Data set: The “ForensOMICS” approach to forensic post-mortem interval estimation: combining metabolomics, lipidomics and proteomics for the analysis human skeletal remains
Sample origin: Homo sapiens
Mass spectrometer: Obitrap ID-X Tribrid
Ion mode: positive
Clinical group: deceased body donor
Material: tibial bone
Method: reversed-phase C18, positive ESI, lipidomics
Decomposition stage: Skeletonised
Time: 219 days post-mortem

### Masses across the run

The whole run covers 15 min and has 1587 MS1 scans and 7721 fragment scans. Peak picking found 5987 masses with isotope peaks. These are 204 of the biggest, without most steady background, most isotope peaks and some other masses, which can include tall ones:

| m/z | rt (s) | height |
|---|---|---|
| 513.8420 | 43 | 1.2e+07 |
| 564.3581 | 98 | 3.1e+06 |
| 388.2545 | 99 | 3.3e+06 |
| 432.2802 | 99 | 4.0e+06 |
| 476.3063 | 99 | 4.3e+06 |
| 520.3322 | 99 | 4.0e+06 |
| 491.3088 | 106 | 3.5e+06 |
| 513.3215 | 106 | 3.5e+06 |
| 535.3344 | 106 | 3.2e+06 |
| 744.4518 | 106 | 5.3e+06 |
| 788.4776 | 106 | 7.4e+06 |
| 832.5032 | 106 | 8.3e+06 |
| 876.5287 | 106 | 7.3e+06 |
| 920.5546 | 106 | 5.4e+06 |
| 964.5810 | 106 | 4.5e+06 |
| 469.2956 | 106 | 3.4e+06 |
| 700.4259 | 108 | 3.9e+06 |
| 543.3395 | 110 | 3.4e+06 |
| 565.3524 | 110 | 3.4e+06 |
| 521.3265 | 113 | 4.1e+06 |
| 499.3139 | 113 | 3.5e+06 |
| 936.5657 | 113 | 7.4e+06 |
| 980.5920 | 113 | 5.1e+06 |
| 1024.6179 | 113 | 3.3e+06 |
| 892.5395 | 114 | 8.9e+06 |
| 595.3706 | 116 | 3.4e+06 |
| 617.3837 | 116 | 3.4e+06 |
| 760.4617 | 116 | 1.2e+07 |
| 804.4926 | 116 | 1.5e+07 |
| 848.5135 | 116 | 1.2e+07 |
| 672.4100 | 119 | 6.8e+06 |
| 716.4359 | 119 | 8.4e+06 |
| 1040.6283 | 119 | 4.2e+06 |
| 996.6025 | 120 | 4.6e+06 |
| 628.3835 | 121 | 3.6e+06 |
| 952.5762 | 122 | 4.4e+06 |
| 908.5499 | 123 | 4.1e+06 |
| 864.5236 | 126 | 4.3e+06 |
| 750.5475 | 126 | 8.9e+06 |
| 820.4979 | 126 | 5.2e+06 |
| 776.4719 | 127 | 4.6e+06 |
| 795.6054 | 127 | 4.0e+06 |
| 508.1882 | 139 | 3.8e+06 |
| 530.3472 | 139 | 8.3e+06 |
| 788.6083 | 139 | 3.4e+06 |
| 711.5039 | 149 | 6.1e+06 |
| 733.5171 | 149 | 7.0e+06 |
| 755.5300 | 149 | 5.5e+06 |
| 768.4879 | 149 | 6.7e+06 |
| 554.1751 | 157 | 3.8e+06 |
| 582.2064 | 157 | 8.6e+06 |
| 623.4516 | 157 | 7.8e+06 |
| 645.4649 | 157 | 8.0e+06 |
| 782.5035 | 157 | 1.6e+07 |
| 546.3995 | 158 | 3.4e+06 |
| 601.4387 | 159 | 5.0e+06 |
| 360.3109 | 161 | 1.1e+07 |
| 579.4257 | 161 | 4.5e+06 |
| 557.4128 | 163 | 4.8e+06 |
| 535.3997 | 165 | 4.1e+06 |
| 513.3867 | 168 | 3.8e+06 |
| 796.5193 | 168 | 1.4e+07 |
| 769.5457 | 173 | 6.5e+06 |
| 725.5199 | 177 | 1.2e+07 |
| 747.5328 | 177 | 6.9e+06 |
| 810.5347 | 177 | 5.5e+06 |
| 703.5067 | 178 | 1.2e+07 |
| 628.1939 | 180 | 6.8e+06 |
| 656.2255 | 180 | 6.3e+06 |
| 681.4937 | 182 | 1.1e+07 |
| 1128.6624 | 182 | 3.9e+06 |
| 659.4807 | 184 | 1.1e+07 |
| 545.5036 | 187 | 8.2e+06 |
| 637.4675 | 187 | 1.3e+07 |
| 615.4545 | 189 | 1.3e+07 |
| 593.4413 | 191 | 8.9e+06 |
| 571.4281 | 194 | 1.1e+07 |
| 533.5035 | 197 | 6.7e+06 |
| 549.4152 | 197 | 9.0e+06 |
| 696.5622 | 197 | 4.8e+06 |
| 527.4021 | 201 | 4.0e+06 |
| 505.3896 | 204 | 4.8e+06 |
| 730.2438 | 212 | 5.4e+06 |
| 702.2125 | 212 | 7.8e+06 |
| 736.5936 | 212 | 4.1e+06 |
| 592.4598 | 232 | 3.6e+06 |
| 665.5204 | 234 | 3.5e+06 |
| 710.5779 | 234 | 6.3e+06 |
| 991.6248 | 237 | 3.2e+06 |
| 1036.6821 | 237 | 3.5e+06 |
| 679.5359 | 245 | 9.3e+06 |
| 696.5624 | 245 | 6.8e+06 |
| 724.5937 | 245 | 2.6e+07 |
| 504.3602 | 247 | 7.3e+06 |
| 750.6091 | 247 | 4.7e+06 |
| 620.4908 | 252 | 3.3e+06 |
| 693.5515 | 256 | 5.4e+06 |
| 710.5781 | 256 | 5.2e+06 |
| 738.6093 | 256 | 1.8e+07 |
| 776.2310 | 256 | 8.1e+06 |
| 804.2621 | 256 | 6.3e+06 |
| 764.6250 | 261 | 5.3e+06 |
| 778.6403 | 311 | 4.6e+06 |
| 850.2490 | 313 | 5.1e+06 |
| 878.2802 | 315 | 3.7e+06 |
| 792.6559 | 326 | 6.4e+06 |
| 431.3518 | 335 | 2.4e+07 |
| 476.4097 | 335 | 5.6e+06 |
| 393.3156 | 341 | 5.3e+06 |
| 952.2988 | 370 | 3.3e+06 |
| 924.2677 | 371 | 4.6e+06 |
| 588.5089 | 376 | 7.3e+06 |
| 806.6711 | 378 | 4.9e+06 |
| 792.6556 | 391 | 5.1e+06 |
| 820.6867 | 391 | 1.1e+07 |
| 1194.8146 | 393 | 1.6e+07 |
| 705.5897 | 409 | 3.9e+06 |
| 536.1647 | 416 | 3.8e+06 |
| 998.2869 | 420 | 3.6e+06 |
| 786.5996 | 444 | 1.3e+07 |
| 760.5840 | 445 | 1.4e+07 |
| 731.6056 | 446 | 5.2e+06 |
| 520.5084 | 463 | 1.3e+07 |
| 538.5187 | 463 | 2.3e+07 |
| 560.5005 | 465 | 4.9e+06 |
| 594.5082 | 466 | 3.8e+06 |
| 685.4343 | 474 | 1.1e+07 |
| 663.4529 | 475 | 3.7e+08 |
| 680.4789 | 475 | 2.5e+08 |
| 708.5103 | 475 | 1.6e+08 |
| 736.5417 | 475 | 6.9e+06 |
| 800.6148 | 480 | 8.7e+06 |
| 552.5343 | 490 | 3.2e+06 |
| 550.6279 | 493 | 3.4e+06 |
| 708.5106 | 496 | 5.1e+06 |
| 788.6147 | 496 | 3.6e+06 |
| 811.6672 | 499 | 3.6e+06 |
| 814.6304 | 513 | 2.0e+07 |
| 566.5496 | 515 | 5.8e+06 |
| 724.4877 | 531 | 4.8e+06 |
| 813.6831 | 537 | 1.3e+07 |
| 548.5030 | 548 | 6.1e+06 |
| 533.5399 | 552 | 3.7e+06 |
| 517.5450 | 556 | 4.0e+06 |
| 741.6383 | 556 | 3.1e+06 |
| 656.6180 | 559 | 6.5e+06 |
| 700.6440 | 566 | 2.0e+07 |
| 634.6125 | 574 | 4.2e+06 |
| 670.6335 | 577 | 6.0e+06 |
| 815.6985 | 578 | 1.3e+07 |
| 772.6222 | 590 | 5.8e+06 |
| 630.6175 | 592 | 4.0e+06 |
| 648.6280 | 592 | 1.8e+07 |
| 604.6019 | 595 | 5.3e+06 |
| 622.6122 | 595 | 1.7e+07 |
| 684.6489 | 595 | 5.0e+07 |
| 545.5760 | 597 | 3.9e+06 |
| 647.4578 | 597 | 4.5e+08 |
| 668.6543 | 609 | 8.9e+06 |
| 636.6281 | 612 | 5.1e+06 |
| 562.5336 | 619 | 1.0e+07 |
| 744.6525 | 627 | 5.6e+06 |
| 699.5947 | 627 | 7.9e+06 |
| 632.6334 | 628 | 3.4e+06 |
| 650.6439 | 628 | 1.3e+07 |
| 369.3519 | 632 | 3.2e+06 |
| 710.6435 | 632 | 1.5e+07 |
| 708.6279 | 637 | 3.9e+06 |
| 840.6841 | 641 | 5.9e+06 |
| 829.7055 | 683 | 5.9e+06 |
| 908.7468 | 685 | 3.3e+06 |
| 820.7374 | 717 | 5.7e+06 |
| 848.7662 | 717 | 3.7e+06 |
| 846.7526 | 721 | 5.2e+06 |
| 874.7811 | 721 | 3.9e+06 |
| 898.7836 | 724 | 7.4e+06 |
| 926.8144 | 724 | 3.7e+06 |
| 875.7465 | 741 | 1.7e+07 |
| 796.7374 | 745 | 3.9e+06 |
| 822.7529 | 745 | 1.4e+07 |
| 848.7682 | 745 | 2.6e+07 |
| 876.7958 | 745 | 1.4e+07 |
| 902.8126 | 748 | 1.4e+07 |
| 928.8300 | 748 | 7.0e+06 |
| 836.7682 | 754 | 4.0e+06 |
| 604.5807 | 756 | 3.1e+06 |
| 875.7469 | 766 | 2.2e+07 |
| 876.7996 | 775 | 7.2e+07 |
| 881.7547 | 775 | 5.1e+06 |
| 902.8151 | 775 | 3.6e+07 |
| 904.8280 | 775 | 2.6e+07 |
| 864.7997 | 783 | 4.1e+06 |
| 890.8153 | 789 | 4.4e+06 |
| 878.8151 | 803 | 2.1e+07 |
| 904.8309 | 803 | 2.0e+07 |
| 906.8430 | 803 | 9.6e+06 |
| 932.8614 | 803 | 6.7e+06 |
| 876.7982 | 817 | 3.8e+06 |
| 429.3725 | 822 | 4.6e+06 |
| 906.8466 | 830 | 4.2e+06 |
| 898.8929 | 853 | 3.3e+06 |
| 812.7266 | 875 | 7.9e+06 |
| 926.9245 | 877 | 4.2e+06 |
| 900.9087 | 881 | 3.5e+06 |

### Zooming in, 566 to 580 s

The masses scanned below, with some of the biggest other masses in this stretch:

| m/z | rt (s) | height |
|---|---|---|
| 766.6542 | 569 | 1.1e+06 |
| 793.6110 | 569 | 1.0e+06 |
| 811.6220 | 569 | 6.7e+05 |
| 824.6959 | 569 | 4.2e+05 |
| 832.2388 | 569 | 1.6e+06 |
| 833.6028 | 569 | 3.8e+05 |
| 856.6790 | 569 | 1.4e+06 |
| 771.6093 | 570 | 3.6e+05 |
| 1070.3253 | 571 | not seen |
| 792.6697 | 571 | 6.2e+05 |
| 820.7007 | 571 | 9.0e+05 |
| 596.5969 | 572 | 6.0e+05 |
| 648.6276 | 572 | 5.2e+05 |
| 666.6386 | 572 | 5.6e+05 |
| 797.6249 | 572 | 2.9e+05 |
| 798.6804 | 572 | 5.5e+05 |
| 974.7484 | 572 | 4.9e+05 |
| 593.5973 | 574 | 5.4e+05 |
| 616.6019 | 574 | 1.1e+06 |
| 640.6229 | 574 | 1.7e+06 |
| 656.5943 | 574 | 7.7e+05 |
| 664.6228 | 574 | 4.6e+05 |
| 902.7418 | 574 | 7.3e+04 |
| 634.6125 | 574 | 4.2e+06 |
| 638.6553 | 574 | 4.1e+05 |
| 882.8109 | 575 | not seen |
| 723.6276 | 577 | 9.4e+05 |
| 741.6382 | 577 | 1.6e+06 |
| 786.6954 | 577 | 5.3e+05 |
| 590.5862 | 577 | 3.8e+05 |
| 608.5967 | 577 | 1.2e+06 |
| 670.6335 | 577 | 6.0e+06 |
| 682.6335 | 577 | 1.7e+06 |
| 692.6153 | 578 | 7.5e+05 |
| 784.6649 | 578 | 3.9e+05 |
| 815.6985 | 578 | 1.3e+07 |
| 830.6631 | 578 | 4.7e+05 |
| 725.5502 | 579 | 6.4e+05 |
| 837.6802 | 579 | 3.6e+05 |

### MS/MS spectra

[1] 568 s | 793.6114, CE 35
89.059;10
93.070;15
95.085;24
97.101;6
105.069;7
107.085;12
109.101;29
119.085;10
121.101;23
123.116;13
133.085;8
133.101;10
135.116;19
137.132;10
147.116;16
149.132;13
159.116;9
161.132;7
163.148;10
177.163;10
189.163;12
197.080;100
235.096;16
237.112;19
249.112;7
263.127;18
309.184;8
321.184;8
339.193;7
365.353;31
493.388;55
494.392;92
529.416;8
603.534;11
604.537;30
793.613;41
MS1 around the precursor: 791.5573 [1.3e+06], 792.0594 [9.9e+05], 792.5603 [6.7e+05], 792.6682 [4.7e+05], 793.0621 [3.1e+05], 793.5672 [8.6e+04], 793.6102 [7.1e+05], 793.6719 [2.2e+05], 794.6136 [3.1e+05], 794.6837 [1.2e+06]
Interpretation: Best ion formula, uncertain: C49H86KO5+. Another ion of the same compound would help confirm this.
Fragment ions: 93.070 C7H9+; 95.085 C7H11+; 97.101 C7H13+; 105.069 C8H9+; 107.085 C8H11+; 109.101 C8H13+; 119.085 C9H11+; 121.101 C9H13+; 123.116 C9H15+; 135.116 C10H15+; 137.132 C10H17+; 147.116 C11H15+; 149.132 C11H17+; 159.116 C12H15+; 161.132 C12H17+; 163.148 C12H19+; 177.163 C13H21+; 189.163 C14H21+; 197.080 C10H13O4+; 235.096 C13H15O4+; 237.112 C13H17O4+; 249.112 C14H17O4+; 263.127 C15H19O4+; 309.184 C21H25O2+; 321.184 C22H25O2+; 339.193 C17H32KO4+; 493.388 C30H53O5+; 529.416 C36H58K+; 603.534 C39H71O4+; 793.613 precursor

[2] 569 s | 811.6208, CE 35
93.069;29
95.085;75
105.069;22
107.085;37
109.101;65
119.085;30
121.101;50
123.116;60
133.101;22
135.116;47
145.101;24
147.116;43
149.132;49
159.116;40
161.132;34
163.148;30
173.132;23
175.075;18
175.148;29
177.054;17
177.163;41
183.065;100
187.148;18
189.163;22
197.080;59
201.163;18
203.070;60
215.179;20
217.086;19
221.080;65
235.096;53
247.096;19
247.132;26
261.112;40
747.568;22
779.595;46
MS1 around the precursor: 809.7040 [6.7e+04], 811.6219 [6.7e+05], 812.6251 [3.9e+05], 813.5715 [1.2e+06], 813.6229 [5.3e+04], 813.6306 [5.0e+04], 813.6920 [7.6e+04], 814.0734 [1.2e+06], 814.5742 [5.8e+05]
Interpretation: Best ion formula, uncertain: C49H88KO6+. Another ion of the same compound would help confirm this.
Fragment ions: 93.069 C7H9+; 95.085 C7H11+; 105.069 C8H9+; 107.085 C8H11+; 109.101 C8H13+; 119.085 C9H11+; 121.101 C9H13+; 123.116 C9H15+; 135.116 C10H15+; 145.101 C11H13+; 147.116 C11H15+; 149.132 C11H17+; 159.116 C12H15+; 161.132 C12H17+; 163.148 C12H19+; 173.132 C13H17+; 175.075 C11H11O2+; 175.148 C13H19+; 177.054 C10H9O3+; 177.163 C13H21+; 183.065 C9H11O4+; 187.148 C14H19+; 189.163 C14H21+; 197.080 C10H13O4+; 201.163 C15H21+; 203.070 C12H11O3+; 215.179 C16H23+; 217.086 C13H13O3+; 221.080 C12H13O4+; 235.096 C13H15O4+; 247.096 C14H15O4+; 247.132 C15H19O3+; 261.112 C15H17O4+; 747.568 C47H80KO4+; 779.595 C48H84KO5+ (CH4O lost)

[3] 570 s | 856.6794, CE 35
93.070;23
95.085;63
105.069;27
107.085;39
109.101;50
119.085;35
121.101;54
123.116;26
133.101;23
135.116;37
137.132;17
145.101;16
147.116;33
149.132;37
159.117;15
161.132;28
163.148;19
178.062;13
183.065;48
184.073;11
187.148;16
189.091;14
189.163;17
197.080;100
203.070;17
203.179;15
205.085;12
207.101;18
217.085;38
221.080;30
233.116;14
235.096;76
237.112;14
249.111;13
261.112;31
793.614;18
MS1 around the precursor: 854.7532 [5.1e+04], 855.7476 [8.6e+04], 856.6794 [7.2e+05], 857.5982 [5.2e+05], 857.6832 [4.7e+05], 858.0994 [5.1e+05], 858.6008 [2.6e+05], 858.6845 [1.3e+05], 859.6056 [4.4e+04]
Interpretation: By mass alone: 163.148 C12H19+, 161.132 C12H17+, 159.117 C12H15+, 149.132 C11H17+, 147.116 C11H15+, 145.101 C11H13+, 137.132 C10H17+, 135.116 C10H15+, 123.116 C9H15+, 121.101 C9H13+, 119.085 C9H11+, 109.101 C8H13+, 107.085 C8H11+, 105.069 C8H9+, 95.085 C7H11+, 93.070 C7H9+. No formula scored well. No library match.

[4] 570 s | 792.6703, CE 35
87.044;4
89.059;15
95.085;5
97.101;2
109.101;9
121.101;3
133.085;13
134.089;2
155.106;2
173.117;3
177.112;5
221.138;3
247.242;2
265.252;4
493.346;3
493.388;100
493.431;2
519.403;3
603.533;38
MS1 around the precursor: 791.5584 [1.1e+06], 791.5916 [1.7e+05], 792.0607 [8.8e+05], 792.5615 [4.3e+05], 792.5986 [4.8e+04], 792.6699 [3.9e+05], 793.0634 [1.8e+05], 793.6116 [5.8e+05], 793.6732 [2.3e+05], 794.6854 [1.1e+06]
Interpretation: Likely formula C48H86O7 ([M+NH4]+, ion C48H90NO7+). Class: Glycerolipids. The spectrum may be mixed.
Fragment ions: 95.085 C7H11+; 109.101 C8H13+; 493.388 C30H53O5+; 603.533 C39H71O4+

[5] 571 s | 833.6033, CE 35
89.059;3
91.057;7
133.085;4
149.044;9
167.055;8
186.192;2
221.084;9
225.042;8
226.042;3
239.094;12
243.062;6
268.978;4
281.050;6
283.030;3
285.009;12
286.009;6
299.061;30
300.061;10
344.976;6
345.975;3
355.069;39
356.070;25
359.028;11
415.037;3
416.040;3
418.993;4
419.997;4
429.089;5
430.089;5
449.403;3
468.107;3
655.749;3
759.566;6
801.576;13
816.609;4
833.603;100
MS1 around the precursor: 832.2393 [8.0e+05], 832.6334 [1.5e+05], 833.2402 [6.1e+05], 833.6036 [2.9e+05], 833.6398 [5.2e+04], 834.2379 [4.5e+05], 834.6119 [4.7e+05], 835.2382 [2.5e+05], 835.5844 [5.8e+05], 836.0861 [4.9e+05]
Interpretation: Precursor loses CH4O to 801.576. By mass alone: 149.044 C5H9O5+, 89.059 C4H9O2+. No formula scored well. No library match. The spectrum may be mixed.

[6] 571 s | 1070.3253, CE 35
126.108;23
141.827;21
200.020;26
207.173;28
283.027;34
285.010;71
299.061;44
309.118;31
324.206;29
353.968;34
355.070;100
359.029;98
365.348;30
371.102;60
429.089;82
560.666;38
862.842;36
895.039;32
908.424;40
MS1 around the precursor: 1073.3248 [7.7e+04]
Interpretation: Likely siloxane background ion. A better scan would help confirm this.

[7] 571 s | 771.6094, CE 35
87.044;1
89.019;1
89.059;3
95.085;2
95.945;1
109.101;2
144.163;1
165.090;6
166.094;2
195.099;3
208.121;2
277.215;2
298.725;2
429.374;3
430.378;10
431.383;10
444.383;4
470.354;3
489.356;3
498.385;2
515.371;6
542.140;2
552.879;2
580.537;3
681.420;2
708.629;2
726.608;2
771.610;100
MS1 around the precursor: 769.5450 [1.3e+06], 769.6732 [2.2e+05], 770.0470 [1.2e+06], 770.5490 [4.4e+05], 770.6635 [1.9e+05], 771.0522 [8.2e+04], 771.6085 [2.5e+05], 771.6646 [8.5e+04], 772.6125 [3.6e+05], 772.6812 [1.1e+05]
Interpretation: By mass alone: 109.101 C8H13+, 95.085 C7H11+, 89.059 C4H9O2+, 87.044 C4H7O2+. Commonly read as 89.059 (polyethylene glycol unit), though other structures fit. No formula scored well. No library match.

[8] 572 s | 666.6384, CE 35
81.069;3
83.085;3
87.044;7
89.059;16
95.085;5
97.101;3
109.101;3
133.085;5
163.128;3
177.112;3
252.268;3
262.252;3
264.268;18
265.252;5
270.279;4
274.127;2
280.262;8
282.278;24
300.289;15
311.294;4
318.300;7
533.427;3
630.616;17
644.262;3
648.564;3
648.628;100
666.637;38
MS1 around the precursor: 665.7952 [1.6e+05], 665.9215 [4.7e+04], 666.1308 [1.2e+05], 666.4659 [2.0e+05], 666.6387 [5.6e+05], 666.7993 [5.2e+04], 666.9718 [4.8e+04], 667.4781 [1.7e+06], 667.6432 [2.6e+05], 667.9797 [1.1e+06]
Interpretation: A weak lead: Cer 42:1;O3, C42H83NO4, [M+H]+.
Fragment ions: 87.044 C4H7O2+; 95.085 C7H11+; 264.268 C18H34N+; 265.252 C18H33O+; 280.262 C18H34NO+; 282.278 C18H36NO+; 300.289 C18H38NO2+; 318.300 C18H40NO3+; 630.616 C42H80NO2+ (2 H2O lost); 648.628 C42H82NO3+ (H2O lost); 666.637 precursor

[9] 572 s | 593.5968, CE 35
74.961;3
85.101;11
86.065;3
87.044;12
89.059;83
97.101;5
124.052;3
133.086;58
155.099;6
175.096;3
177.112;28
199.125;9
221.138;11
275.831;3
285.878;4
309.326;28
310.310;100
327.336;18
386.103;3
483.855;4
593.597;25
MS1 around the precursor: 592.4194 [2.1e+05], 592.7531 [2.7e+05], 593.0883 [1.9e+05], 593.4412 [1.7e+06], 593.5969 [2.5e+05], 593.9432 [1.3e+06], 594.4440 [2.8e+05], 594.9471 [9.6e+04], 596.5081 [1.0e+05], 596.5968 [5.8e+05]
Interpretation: Tentatively CCCCCCCCCCCCCCCCCC(=O)NCCNC(=O)CCCCCCCCCCCCCCCCC or a related isomer (C38H76N2O2, [M+H]+). Class: Fatty Acyls. The spectrum may be mixed.
Fragment ions: 85.101 C6H13+; 87.044 C4H7O2+; 97.101 C7H13+; 309.326 C20H41N2+; 310.310 C20H40NO+; 327.336 C20H43N2O+; 593.597 precursor

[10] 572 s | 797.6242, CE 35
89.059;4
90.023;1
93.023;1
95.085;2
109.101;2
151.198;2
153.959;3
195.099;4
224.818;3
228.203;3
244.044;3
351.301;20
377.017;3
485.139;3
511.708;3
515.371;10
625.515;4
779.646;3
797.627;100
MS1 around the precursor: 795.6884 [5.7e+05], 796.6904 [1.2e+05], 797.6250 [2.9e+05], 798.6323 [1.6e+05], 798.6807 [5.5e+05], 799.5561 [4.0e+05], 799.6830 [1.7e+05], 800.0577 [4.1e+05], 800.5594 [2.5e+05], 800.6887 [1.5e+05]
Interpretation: Elutes with scan 4, and together they fit one molecule, C48H86O7, as [M+NH4]+ there and [M+Na]+ here. So this ion is probably C48H86NaO7+.
Fragment ions: 95.085 C7H11+; 109.101 C8H13+; 195.099 C9H16NaO3+; 515.371 C32H51O5+; 797.627 precursor

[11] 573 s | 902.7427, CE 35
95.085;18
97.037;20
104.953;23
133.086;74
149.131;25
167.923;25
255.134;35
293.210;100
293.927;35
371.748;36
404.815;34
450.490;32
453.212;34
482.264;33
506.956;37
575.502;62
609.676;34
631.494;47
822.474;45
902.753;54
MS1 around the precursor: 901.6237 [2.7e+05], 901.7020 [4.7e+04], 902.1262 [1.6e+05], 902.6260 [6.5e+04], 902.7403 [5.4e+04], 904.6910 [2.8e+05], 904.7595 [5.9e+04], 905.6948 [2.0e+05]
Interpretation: The ion is C55H100NO8+. A better scan would help confirm this. The spectrum may be mixed.

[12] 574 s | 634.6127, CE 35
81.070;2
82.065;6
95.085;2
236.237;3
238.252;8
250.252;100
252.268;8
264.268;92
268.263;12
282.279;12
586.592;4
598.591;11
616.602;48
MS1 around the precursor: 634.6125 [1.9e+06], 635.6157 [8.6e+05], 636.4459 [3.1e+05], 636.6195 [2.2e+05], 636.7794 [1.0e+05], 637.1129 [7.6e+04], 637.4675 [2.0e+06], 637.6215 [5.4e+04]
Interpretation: ceramide; Cer 41:2;O2; C41H79NO3; [M+H]+.
Fragment ions: 82.065 C5H8N+; 238.252 C16H32N+; 250.252 C17H32N+; 252.268 C17H34N+; 264.268 C18H34N+; 268.263 C17H34NO+; 282.279 C18H36NO+; 586.592 C40H76NO+ (CH4O2 lost); 598.591 C41H76NO+ (2 H2O lost); 616.602 C41H78NO2+ (H2O lost)

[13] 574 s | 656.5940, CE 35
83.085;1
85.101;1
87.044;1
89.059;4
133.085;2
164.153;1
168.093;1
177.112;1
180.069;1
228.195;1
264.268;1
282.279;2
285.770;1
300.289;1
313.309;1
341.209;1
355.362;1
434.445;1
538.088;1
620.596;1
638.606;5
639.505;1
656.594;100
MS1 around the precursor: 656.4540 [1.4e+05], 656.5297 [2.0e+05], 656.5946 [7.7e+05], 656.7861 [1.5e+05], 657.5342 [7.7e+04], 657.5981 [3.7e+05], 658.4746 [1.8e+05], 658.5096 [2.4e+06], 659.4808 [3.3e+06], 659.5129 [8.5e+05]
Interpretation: Comes out with scan 12, and together they fit one molecule, C41H79NO3, as [M+H]+ there and [M+Na]+ here. The ion is then C41H79NNaO3+.
Fragment ions: 83.085 C6H11+; 85.101 C6H13+; 87.044 C4H7O2+; 228.195 C13H26NO2+; 264.268 C18H34N+; 282.279 C18H36NO+; 300.289 C18H38NO2+; 313.309 C20H41O2+; 656.594 precursor

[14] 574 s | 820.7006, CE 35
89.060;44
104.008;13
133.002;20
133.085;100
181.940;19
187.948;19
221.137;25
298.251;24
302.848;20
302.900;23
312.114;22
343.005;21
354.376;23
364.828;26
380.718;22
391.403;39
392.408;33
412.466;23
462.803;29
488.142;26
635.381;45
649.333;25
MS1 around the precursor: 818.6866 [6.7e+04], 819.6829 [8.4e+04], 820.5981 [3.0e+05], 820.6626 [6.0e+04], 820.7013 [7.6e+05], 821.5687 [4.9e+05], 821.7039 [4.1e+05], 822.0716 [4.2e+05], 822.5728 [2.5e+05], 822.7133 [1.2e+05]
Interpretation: The ion is C50H94NO7+. A better scan would help confirm this.

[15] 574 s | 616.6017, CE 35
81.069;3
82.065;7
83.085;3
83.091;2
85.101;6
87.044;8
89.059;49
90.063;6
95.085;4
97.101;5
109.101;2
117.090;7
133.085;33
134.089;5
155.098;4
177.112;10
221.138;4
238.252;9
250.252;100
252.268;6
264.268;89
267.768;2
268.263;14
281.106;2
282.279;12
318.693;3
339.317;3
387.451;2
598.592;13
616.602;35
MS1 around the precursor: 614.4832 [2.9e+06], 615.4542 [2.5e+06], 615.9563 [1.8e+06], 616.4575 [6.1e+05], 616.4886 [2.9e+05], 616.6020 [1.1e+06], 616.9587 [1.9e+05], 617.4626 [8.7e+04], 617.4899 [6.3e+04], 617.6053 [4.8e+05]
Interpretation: Comes out with scan 12, and the two masses fit one molecule, C41H79NO3, as [M+H]+ there and [M+H-H2O]+ here. A weak lead: Cer 41:2;O2, C41H79NO3, [M+H-H2O]+. The spectrum may be mixed.
Fragment ions: 82.065 C5H8N+; 85.101 C6H13+; 87.044 C4H7O2+; 97.101 C7H13+; 117.090 C6H13O2+; 238.252 C16H32N+; 250.252 C17H32N+; 252.268 C17H34N+; 264.268 C18H34N+; 268.263 C17H34NO+; 282.279 C18H36NO+; 598.592 C41H76NO+ (H2O lost); 616.602 precursor

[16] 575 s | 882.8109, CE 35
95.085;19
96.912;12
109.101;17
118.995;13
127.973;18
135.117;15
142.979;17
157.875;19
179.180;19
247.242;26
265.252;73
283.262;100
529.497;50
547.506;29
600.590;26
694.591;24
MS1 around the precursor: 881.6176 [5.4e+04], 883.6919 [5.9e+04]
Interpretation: Best ion formula, uncertain: C54H108NO7+.
Fragment ions: 95.085 C7H11+; 109.101 C8H13+; 127.973 C4O5+•; 135.117 C10H15+; 179.180 C13H23+; 247.242 C18H31+; 265.252 C18H33O+; 283.262 C18H35O2+; 600.590 C37H78NO4+

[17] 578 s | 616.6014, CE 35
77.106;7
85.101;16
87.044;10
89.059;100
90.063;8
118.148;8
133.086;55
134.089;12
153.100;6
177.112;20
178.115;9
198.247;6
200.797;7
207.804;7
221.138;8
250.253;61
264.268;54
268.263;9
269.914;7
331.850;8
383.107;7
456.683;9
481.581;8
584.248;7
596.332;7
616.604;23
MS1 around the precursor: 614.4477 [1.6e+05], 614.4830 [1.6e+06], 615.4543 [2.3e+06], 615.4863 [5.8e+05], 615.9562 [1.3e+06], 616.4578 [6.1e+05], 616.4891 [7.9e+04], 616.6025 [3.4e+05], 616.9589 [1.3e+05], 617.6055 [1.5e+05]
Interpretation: Appears at about the same time as scan 12, and the two masses fit one molecule, C41H79NO3, as [M+H]+ there and [M+H-H2O]+ here. Likely the lipid Cer 41:2;O2 (C41H79NO3, [M+H-H2O]+). Another ion of the same compound would help confirm this. The spectrum may be mixed.
Fragment ions: 85.101 C6H13+; 87.044 C4H7O2+; 250.253 C17H32N+; 264.268 C18H34N+; 268.263 C17H34NO+; 616.604 precursor

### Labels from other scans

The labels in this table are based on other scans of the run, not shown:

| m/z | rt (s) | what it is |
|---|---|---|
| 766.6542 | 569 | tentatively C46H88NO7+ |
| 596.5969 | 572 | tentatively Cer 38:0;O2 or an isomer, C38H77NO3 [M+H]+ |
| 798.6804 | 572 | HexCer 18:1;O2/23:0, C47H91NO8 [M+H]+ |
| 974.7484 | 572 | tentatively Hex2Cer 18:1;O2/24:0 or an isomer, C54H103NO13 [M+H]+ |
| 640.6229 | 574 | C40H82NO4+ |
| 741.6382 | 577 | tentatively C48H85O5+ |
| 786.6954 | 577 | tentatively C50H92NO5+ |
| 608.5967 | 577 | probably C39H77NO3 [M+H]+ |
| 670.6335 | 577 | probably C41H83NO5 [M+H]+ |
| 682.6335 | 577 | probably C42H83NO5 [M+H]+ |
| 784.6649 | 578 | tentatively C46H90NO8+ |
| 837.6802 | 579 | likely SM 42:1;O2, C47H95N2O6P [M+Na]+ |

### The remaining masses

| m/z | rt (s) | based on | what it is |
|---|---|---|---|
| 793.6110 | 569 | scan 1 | tentatively C49H86KO5+ |
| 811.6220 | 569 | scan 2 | tentatively C49H88KO6+ |
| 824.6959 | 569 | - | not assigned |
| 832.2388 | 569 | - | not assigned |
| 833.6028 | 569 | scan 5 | not assigned |
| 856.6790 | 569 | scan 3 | not assigned |
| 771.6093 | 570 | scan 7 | not assigned |
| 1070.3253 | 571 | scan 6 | probably a siloxane background ion (not in the survey scan, so doubtful) |
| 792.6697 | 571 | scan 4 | probably C48H86O7 [M+NH4]+ (the spectrum may be mixed) |
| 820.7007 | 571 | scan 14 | probably C50H94NO7+ |
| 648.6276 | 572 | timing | probably [M+H-H2O]+ of the molecule that gives 666.6386 (tentatively Cer 42:1;O3) |
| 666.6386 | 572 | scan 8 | tentatively Cer 42:1;O3, C42H83NO4 [M+H]+ |
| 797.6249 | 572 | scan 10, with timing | probably [M+Na]+ of the molecule that gives 792.6697 (C48H86O7) |
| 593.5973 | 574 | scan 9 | tentatively CCCCCCCCCCCCCCCCCC(=O)NCCNC(=O)CCCCCCCCCCCCCCCCC or an isomer, C38H76N2O2 [M+H]+ (the spectrum may be mixed), usually a lab contaminant |
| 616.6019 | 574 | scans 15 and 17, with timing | probably [M+H-H2O]+ of the molecule that gives 634.6125 (Cer 41:2;O2) |
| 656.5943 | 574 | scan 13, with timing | probably [M+Na]+ of the molecule that gives 634.6125 (Cer 41:2;O2) |
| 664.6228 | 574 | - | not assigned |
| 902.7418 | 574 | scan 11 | probably C55H100NO8+ (the spectrum may be mixed) |
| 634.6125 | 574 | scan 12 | Cer 41:2;O2, C41H79NO3 [M+H]+ |
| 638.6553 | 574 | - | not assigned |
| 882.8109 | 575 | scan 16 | tentatively C54H108NO7+ (not in the survey scan, so doubtful) |
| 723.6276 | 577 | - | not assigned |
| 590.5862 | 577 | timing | probably [M+H-H2O]+ of the molecule that gives 608.5967 (C39H77NO3) |
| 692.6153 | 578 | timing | probably [M+Na]+ of the molecule that gives 670.6335 (C41H83NO5) |
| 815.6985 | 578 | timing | probably [M+H]+ of the molecule that gives 837.6802 (likely SM 42:1;O2) |
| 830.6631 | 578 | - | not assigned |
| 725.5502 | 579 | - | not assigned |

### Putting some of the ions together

- At 571 s, 2 masses probably come from one molecule, C48H86O7: 792.6697 [M+NH4]+ and 797.6249 [M+Na]+.
- At 572 s, 2 masses probably come from one molecule, tentatively Cer 42:1;O3 (C42H83NO4): 666.6386 [M+H]+ and 648.6276 [M+H-H2O]+.
- At 574 s, 3 masses probably come from one molecule, Cer 41:2;O2 (C41H79NO3): 634.6125 [M+H]+, 656.5943 [M+Na]+ and 616.6019 [M+H-H2O]+.
- At 577 s, 2 masses probably come from one molecule, C41H83NO5: 670.6335 [M+H]+ and 692.6153 [M+Na]+.
- At 577 s, 2 masses probably come from one molecule, C39H77NO3: 608.5967 [M+H]+ and 590.5862 [M+H-H2O]+.
- At 579 s, 2 masses probably come from one molecule, likely SM 42:1;O2 (C47H95N2O6P): 837.6802 [M+Na]+ and 815.6985 [M+H]+.